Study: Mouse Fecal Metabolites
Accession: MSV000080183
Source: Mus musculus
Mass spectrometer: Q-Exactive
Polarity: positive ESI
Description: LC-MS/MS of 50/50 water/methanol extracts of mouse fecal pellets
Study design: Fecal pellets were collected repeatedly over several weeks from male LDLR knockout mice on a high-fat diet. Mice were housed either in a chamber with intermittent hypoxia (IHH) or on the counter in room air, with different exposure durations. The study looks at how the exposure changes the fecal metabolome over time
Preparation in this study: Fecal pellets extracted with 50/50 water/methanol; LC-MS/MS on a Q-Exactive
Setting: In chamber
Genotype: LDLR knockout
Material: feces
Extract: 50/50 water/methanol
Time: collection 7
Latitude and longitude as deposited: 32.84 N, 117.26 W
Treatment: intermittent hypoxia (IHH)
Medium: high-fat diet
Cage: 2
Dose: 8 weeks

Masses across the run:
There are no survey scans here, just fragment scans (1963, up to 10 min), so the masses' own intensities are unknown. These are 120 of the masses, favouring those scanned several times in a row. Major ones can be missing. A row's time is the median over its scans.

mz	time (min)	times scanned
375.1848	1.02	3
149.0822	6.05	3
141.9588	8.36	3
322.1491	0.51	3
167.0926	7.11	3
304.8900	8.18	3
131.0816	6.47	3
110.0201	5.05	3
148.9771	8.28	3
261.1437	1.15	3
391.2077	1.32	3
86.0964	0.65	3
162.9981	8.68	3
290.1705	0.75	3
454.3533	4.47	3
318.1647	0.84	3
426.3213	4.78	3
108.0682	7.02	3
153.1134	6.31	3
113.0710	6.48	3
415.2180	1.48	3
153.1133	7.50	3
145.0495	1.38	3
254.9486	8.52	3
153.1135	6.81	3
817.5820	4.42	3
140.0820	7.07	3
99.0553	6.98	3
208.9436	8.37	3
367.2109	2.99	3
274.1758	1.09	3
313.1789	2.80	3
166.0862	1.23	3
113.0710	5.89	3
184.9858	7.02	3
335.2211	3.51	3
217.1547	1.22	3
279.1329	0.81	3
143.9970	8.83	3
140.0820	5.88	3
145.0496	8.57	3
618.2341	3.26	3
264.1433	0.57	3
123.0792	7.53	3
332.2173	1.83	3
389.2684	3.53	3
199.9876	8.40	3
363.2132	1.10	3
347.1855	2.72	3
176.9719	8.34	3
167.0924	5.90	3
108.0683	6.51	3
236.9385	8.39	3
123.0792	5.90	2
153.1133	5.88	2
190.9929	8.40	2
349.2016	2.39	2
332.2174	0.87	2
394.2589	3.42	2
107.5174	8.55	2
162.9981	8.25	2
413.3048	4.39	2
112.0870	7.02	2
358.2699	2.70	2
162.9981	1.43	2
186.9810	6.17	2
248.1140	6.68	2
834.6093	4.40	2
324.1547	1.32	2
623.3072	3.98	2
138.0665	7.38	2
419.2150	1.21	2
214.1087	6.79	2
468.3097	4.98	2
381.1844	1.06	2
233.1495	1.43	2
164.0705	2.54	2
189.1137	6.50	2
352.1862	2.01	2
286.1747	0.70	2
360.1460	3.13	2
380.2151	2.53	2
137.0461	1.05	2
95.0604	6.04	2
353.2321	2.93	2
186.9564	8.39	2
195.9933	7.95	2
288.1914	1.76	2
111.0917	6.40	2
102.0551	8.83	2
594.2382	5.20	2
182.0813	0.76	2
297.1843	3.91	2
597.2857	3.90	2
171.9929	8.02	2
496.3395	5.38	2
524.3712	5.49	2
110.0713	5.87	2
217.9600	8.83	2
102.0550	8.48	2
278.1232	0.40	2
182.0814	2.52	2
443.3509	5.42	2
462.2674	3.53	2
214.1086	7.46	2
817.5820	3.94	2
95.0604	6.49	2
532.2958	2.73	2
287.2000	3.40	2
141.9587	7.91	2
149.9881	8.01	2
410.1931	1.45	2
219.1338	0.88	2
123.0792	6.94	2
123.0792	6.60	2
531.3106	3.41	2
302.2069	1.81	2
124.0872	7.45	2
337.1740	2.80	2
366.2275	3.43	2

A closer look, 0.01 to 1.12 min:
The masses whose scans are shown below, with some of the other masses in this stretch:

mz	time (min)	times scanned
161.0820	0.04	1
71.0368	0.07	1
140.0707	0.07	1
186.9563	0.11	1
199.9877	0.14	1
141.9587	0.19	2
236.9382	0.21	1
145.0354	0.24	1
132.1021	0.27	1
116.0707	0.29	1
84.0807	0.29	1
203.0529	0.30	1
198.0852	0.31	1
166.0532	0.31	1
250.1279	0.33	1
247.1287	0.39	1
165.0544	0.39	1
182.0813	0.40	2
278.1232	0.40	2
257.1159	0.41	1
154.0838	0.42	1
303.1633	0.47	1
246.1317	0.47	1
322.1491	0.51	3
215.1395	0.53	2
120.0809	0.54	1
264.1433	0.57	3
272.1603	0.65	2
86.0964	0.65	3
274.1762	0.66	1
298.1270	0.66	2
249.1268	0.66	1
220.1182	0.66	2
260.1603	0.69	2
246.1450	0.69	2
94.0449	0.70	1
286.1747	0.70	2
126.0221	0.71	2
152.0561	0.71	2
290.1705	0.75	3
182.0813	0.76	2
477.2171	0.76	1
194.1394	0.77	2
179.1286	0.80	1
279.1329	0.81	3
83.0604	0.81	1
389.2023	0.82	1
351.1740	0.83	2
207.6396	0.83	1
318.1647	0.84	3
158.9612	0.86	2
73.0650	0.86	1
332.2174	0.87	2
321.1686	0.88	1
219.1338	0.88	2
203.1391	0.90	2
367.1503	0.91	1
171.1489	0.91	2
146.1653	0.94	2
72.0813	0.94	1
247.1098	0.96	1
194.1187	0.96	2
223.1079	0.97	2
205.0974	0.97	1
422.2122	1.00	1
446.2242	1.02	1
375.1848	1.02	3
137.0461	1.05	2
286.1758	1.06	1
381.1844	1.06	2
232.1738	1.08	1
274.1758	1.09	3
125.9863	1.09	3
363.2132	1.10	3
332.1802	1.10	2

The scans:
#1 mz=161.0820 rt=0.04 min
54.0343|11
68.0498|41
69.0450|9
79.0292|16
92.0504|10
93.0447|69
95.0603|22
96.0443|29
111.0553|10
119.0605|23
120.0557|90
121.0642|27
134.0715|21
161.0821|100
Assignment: Ion formula C8H9N4+; adduct and structure open.
Fragment ions:
54.0343 = C3H4N+ (C5H5N3 lost)
68.0498 = C4H6N+ (C4H3N3 lost)
69.0450 = C3H5N2+ (C5H4N2 lost)
79.0292 = C4H3N2+ (C4H6N2 lost)
92.0504 = C6H6N+ (C2H3N3 lost)
93.0447 = C5H5N2+ (C3H4N2 lost)
95.0603 = C5H7N2+ (C3H2N2 lost)
119.0605 = C7H7N2+ (CH2N2 lost)
120.0557 = C6H6N3+ (C2H3N lost)
121.0642 = C6H7N3+•
134.0715 = C7H8N3+ (HCN lost)
161.0821 = precursor

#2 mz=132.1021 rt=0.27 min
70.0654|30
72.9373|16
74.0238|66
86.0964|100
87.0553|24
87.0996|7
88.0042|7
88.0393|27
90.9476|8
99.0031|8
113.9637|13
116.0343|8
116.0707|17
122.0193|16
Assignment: Ion formula C6H14NO2+; adduct and structure open. Likely class: Carboxylic acids and derivatives. Possibly formed in the source.
Fragment ions:
70.0654 = C4H8N+ (C2H6O2 lost)
74.0238 = C2H4NO2+ (C4H10 lost)
86.0964 = C5H12N+ (CH2O2 lost)
88.0393 = C3H6NO2+ (C3H8 lost)
116.0707 = C5H10NO2+ (CH4 lost)

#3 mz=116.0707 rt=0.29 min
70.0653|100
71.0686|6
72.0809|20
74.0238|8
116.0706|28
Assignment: Ion formula C5H10NO2+; adduct and structure open. Likely class: Carboxylic acids and derivatives. Possibly formed in the source.
Fragment ions:
70.0653 = C4H8N+ (CH2O2 lost)
72.0809 = C4H10N+ (CO2 lost)
74.0238 = C2H4NO2+ (C3H6 lost)
116.0706 = precursor

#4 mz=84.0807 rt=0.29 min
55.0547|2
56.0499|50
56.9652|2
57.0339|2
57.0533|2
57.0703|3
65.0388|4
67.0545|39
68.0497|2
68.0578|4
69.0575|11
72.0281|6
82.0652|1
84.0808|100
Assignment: Ion formula C5H10N+; adduct and structure open.
Fragment ions:
56.0499 = C3H6N+ (C2H4 lost)
57.0703 = C4H9+ (HCN lost)
67.0545 = C5H7+ (NH3 lost)
84.0808 = precursor

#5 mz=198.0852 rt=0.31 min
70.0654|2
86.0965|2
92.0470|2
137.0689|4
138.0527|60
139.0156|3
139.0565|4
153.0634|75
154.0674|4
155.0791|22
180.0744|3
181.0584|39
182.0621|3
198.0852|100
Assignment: [M+Na]+, C6H13N3O3, NC(=O)NCCCC(N)C(=O)O, Citrulline [level 2]. Belongs to Organic acids and derivatives > Carboxylic acids and derivatives.
Fragment ions:
92.0470 = C4H7NNa+ (C2H6N2O3 lost)
137.0689 = C5H10N2NaO+ (CH3NO2 lost)
138.0527 = C5H9NNaO2+ (CH4N2O lost)
153.0634 = C5H10N2NaO2+ (CH3NO lost)
155.0791 = C5H12N2NaO2+ (HNCO lost)
180.0744 = C6H11N3NaO2+ (H2O lost)
181.0584 = C6H10N2NaO3+ (NH3 lost)
198.0852 = precursor

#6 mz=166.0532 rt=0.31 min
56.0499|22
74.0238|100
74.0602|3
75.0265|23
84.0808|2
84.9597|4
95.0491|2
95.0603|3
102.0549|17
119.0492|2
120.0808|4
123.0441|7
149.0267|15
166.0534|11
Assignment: [M+H]+ of Methionine sulfoxide (C5H11NO3S); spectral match. CS(=O)CCC(N)C(=O)O A positional isomer or stereoisomer could give the same spectrum. Class: Carboxylic acids and derivatives.
Fragment ions:
56.0499 = C3H6N+ (C2H6O3S lost)
74.0238 = C2H4NO2+ (C3H8OS lost)
74.0602 = C3H8NO+ (C2H4O2S lost)
102.0549 = C4H8NO2+ from *CCC(N)C(=O)O
149.0267 = C5H9O3S+ (NH3 lost)
166.0534 = precursor

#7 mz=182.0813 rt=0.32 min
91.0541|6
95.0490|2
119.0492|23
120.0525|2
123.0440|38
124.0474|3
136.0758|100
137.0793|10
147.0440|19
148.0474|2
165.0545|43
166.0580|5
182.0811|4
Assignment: C9H11NO3, seen as [M+H]+. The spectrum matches Tyrosine, NC(Cc1ccc(O)cc1)C(=O)O (MSI level 2). Class: Carboxylic acids and derivatives.
Fragment ions:
91.0541 = C7H7+ (C2H5NO3 lost)
95.0490 = C6H7O+ (C3H5NO2 lost)
119.0492 = C8H7O+ (CH5NO2 lost)
123.0440 = C7H7O2+ (C2H5NO lost)
136.0758 = C8H10NO+ (CH2O2 lost)
147.0440 = C9H7O2+ (H2O + NH3 lost)
165.0545 = C9H9O3+ (NH3 lost)
182.0811 = precursor

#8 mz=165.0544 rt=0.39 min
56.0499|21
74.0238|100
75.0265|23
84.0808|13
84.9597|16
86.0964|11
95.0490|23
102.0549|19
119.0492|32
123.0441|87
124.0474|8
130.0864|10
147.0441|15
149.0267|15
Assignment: Comes out with scan 7, and the two masses fit one molecule, C9H11NO3, as [M+H]+ there and [M+H-NH3]+ here. Without that clue: Neutral losses: H2O to 147.0441, C2H2O to 123.0441, CH2O2 to 119.0492. By mass alone: 102.0549 C4H8NO2+, 86.0964 C5H12N+, 56.0499 C3H6N+.

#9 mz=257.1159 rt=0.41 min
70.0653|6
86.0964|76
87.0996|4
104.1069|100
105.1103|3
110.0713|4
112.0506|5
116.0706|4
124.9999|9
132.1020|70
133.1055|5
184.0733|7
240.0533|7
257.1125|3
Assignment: By mass alone: 104.1069 C5H14NO+, 86.0964 C5H12N+, 70.0653 C4H8N+. Candidate ion formulas, none certain: C10H18N4O2P+ 0.10.

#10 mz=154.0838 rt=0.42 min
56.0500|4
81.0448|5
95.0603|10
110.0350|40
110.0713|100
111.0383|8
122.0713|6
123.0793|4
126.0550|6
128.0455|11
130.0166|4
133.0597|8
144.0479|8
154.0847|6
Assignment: Tentative composition C6H13NNaO2+. The call may need more than this one scan.
Candidates for C6H13NO2 [M+Na]+, with the chance of each:
Leucine, CC(C)CC(N)C(=O)O (15%)
something else (85%)

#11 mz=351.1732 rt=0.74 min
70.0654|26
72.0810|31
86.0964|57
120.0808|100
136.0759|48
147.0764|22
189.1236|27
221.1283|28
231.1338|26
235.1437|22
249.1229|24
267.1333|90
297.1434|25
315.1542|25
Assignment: Ion C14H27N2O8+, likely [M+H]+ of C14H26N2O8; structure open.
Fragment ions:
70.0654 = C4H8N+
72.0810 = C4H10N+
86.0964 = C5H12N+
120.0808 = C8H10N+
136.0759 = C8H10NO+
147.0764 = C5H11N2O3+
189.1236 = C8H17N2O3+ (C6H10O5 lost)
221.1283 = C12H17N2O2+
231.1338 = C10H19N2O4+ (C4H8O4 lost)
235.1437 = C13H19N2O2+
249.1229 = C13H17N2O3+
267.1333 = C13H19N2O4+
297.1434 = C14H21N2O5+ (3 H2O lost)
315.1542 = C14H23N2O6+ (2 H2O lost)

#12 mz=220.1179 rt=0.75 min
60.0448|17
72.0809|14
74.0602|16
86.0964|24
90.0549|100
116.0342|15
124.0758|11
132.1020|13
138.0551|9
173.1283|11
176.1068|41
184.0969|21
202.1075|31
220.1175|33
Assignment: [M+H]+ of C9H17NO5, probably pantothenic acid, CC(C)(CO)C(O)C(=O)NCCC(=O)O.
Candidates for C9H17NO5 [M+H]+, with the chance of each:
pantothenic acid, CC(C)(CO)C(O)C(=O)NCCC(=O)O (81%)
CC(C)(CO)C(O)C(=O)OCCC(N)=O (4%)
something else (15%)
Fragment ions:
60.0448 = C2H6NO+ (C7H12O4 lost)
72.0809 = C4H10N+ (C5H8O5 lost)
74.0602 = C3H8NO+ (C6H10O4 lost)
86.0964 = C5H12N+ (C4H6O5 lost)
90.0549 = C3H8NO2+ (C6H10O3 lost)
116.0342 = C4H6NO3+ from *C(=O)NCCC(=O)O
124.0758 = C7H10NO+
132.1020 = C6H14NO2+ (C3H4O3 lost)
138.0551 = C7H8NO2+
184.0969 = C9H14NO3+ (2 H2O lost)
202.1075 = C9H16NO4+ (H2O lost)
220.1175 = precursor

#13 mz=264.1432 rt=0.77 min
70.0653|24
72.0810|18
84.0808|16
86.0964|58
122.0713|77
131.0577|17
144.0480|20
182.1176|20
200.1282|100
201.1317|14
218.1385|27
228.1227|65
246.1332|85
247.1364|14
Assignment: Tentative composition C11H22NO6+.
Fragment ions:
70.0653 = C4H8N+ (C7H14O6 lost)
72.0810 = C4H10N+ (C7H12O6 lost)
84.0808 = C5H10N+ (C6H12O6 lost)
86.0964 = C5H12N+ (C6H10O6 lost)
182.1176 = C10H16NO2+
200.1282 = C10H18NO3+ (CH2O2 + H2O lost)
218.1385 = C10H20NO4+ (CH2O2 lost)
228.1227 = C11H18NO4+ (2 H2O lost)
246.1332 = C11H20NO5+ (H2O lost)

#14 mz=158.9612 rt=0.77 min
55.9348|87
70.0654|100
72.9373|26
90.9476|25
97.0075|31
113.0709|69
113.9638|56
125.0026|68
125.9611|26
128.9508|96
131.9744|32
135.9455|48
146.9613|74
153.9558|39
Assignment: Likely iron adduct ion: FeC3H5NO3+. This scan alone may not settle the call.

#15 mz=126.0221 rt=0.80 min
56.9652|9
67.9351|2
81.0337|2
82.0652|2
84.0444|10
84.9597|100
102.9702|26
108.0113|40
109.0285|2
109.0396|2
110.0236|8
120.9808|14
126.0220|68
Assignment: Ion formula C2H8NO3S+; adduct and structure open. Much of the strong signal is not assigned to this ion.

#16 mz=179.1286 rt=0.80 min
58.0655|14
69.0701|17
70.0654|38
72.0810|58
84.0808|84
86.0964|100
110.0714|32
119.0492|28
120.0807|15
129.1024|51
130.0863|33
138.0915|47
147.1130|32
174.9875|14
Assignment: By mass alone: 120.0807 C8H10N+, 86.0964 C5H12N+, 84.0808 C5H10N+, 72.0810 C4H10N+, 70.0654 C4H8N+, 58.0655 C3H8N+. Candidate ion formulas, none certain: C9H15N4+ 0.20.

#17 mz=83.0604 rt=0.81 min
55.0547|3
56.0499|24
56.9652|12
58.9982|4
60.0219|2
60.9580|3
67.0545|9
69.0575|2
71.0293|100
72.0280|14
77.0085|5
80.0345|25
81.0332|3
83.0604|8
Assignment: Ion formula C4H7N2+; adduct and structure open. Possibly formed in the source. Much of the strong signal is not assigned to this ion.

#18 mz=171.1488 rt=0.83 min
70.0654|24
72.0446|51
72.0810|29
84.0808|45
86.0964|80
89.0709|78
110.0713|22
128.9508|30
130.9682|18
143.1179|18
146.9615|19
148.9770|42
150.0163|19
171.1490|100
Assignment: Tentative composition C9H19N2O+.
Candidates for C9H18N2O [M+H]+, with the chance of each:
3-Cyclohexyl-1,1-dimethylurea, CN(C)C(=O)NC1CCCCC1 (14%)
something else (86%)
Fragment ions:
70.0654 = C4H8N+ (C5H11NO lost)
72.0446 = C3H6NO+ (C6H13N lost)
72.0810 = C4H10N+ (C5H9NO lost)
84.0808 = C5H10N+ (C4H9NO lost)
86.0964 = C5H12N+ (C4H7NO lost)
89.0709 = C3H9N2O+ (C6H10 lost)
143.1179 = C7H15N2O+ (C2H4 lost)
171.1490 = precursor

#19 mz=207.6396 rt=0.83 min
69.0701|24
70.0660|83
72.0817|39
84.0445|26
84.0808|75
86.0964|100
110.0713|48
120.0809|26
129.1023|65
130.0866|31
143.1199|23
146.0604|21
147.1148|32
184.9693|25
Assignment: No annotation.

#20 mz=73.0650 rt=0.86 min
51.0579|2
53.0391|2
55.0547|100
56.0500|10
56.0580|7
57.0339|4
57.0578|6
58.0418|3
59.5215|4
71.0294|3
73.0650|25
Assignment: Ion C4H9O+, likely [M+H]+ of C4H8O; structure open. Likely class: Organooxygen compounds.
Candidates for C4H8O [M+H]+, with the chance of each:
2-methylpropanal, CC(C)C=O (39%)
Butanone, CCC(C)=O (11%)
something else (50%)
Fragment ions:
55.0547 = C4H7+ (H2O lost)
73.0650 = precursor

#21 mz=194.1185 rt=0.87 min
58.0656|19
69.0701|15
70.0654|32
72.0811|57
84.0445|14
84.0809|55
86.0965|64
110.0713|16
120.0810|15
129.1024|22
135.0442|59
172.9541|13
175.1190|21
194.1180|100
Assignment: Ion C11H16NO2+, likely [M+H]+ of C11H15NO2; structure open.
Fragment ions:
58.0656 = C3H8N+ (C8H8O2 lost)
69.0701 = C5H9+ (C6H7NO2 lost)
70.0654 = C4H8N+ (C7H8O2 lost)
72.0811 = C4H10N+ (C7H6O2 lost)
84.0445 = C4H6NO+ (C7H10O lost)
84.0809 = C5H10N+ (C6H6O2 lost)
86.0965 = C5H12N+ (C6H4O2 lost)
120.0810 = C8H10N+ (C3H6O2 lost)
135.0442 = C8H7O2+ (C3H9N lost)
194.1180 = precursor

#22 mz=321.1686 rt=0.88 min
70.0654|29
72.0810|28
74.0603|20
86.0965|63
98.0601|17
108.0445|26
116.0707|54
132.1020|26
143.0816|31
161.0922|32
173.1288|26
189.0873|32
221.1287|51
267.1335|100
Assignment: By mass alone: 116.0707 C5H10NO2+, 86.0965 C5H12N+, 74.0603 C3H8NO+, 72.0810 C4H10N+, 70.0654 C4H8N+.

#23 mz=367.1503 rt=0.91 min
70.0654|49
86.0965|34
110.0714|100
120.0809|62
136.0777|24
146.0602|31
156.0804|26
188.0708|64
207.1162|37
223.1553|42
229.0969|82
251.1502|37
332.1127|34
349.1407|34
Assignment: Ion C17H23N2O7+, likely [M+H]+ of C17H22N2O7; structure open.
Candidates for C17H22N2O7 [M+H]+, with the chance of each:
1-beta-D-Glucopyranosyl-L-tryptophan, NC(Cc1cn(C2OC(CO)C(O)C(O)C2O)c2ccccc12)C(=O)O (9%)
Tryptophan 2-C-mannoside, NC(Cc1c(C2OC(CO)C(O)C(O)C2O)[nH]c2ccccc12)C(=O)O (6%)
something else (85%)
Fragment ions:
70.0654 = C4H8N+
86.0965 = C5H12N+
120.0809 = C8H10N+
146.0602 = C9H8NO+
156.0804 = C11H10N+
188.0708 = C11H10NO2+ (C6H13NO5 lost)
207.1162 = C16H15+
223.1553 = C13H21NO2+•
229.0969 = C13H13N2O2+ (C4H10O5 lost)
332.1127 = C17H18NO6+ (H2O + NH3 lost)
349.1407 = C17H21N2O6+ (H2O lost)

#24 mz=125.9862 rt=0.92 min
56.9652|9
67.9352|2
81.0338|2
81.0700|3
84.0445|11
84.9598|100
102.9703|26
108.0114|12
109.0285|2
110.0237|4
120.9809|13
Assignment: Likely calcium adduct ion: CaC3H4NO2+.

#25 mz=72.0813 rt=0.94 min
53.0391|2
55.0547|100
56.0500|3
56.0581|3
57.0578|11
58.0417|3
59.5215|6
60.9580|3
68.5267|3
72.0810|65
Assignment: Tentative composition C4H10N+.
Fragment ions:
55.0547 = C4H7+ (NH3 lost)
72.0810 = precursor

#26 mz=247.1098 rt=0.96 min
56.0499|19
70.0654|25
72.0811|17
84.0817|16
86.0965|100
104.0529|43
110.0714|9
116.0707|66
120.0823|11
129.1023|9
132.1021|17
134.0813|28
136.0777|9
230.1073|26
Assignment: Tentatively Methionylproline, CSCCC(N)C(=O)N1CCCC1C(=O)O or a related isomer (C10H18N2O3S, [M+H]+). Likely class: Carboxylic acids and derivatives.
Fragment ions:
56.0499 = C3H6N+ (C7H13NO3S lost)
70.0654 = C4H8N+ (C6H11NO3S lost)
72.0811 = C4H10N+ (C6H9NO3S lost)
84.0817 = C5H10N+ (C5H9NO3S lost)
86.0965 = C5H12N+ (C5H7NO3S lost)
104.0529 = C4H10NS+ (C6H9NO3 lost)
116.0707 = C5H10NO2+ (C5H9NOS lost)
129.1023 = C6H13N2O+ (C4H6O2S lost)
132.1021 = C6H14NO2+ (C4H5NOS lost)
134.0813 = C5H12NO3+ (C5H7NS lost)

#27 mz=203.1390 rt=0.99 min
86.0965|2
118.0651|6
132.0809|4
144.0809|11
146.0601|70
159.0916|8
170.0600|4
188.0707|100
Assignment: Tentative composition C9H19N2O3+. Much of the strong signal is not assigned to this ion.

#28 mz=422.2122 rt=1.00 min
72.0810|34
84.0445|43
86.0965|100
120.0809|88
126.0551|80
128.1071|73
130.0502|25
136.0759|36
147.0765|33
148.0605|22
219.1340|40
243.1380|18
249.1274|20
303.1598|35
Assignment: Tentative composition C17H32N3O9+. Another ion of the same compound would help confirm this.
Fragment ions:
72.0810 = C4H10N+
84.0445 = C4H6NO+
86.0965 = C5H12N+
120.0809 = C8H10N+
126.0551 = C6H8NO2+
128.1071 = C7H14NO+
130.0502 = C5H8NO3+
136.0759 = C8H10NO+
147.0765 = C5H11N2O3+
148.0605 = C5H10NO4+
219.1340 = C9H19N2O4+
243.1380 = C16H19O2+
303.1598 = C16H21N3O3+•

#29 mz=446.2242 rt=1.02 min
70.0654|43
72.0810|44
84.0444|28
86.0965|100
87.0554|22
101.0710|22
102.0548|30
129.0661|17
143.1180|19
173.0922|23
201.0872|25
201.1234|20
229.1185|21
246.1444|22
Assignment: By mass alone: 102.0548 C4H8NO2+, 101.0710 C4H9N2O+, 87.0554 C3H7N2O+, 86.0965 C5H12N+, 84.0444 C4H6NO+, 72.0810 C4H10N+, 70.0654 C4H8N+.

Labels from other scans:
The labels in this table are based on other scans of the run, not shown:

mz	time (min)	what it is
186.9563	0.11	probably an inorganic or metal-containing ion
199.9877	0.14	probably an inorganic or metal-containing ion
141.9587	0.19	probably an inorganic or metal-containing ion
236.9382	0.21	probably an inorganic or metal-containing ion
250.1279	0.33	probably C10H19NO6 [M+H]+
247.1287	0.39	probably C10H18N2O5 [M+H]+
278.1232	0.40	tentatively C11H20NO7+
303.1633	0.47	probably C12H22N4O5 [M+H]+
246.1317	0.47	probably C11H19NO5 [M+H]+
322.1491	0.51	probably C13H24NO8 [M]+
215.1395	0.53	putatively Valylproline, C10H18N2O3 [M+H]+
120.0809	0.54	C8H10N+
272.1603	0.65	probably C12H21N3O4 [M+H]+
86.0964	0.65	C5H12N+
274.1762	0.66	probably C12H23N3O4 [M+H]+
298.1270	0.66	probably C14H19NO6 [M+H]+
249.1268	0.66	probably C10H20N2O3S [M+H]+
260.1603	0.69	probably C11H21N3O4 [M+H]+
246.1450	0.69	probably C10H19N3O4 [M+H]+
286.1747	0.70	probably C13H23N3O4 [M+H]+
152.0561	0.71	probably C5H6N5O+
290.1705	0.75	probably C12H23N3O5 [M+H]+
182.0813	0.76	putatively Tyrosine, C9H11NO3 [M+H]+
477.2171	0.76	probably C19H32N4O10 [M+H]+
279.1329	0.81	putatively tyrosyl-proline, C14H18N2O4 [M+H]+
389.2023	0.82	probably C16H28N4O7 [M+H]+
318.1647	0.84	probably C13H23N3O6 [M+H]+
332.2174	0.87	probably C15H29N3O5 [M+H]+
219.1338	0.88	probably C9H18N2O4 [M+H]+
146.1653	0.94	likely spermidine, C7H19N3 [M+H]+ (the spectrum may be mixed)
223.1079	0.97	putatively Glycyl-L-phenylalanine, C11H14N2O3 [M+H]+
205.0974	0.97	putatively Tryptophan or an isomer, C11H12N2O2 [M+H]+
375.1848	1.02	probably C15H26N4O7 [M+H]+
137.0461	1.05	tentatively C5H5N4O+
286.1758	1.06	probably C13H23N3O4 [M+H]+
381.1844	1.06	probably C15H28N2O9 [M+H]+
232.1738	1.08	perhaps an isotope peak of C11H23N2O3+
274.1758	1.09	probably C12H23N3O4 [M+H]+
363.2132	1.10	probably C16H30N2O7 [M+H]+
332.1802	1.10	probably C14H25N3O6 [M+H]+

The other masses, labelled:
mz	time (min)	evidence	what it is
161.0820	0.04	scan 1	C8H9N4+
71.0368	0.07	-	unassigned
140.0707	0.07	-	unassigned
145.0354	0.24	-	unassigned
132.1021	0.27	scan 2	C6H14NO2+
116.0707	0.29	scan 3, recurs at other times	C5H10NO2+ (perhaps background, or a peak's tail)
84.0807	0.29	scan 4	C5H10N+
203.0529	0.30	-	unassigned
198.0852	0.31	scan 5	putatively Citrulline, C6H13N3O3 [M+Na]+
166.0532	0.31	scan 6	putatively Methionine sulfoxide, C5H11NO3S [M+H]+
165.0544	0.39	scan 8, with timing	probably [M+H-NH3]+ of the molecule that gives 182.0813 (putatively Tyrosine)
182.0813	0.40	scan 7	putatively Tyrosine, C9H11NO3 [M+H]+
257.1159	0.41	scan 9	unassigned
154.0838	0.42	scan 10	tentatively C6H13NNaO2+
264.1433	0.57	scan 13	tentatively C11H22NO6+
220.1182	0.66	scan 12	likely pantothenic acid, C9H17NO5 [M+H]+
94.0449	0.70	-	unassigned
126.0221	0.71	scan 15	probably C2H8NO3S+ (the spectrum may be mixed)
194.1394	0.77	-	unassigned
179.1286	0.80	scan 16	unassigned
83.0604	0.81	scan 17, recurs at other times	probably C4H7N2+ (the spectrum may be mixed) (perhaps background, or a peak's tail)
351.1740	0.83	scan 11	probably C14H26N2O8 [M+H]+
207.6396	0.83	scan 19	unassigned
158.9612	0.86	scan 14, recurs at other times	probably an iron adduct ion (perhaps background, or a peak's tail)
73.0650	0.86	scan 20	probably C4H8O [M+H]+
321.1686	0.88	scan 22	unassigned
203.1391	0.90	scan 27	tentatively C9H19N2O3+ (the spectrum may be mixed)
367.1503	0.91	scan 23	probably C17H22N2O7 [M+H]+
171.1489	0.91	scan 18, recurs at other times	tentatively C9H19N2O+ (perhaps background, or a peak's tail)
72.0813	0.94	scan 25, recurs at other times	tentatively C4H10N+ (perhaps background, or a peak's tail)
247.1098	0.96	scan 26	tentatively Methionylproline or an isomer, C10H18N2O3S [M+H]+
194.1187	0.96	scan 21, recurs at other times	probably C11H15NO2 [M+H]+ (perhaps background, or a peak's tail)
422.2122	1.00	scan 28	tentatively C17H32N3O9+
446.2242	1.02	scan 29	unassigned
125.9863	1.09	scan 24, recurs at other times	probably a calcium adduct ion (perhaps background, or a peak's tail)

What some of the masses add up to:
- At 0.40 min, 2 masses probably come from one molecule, putatively Tyrosine (C9H11NO3): 182.0813 [M+H]+ and 165.0544 [M+H-NH3]+.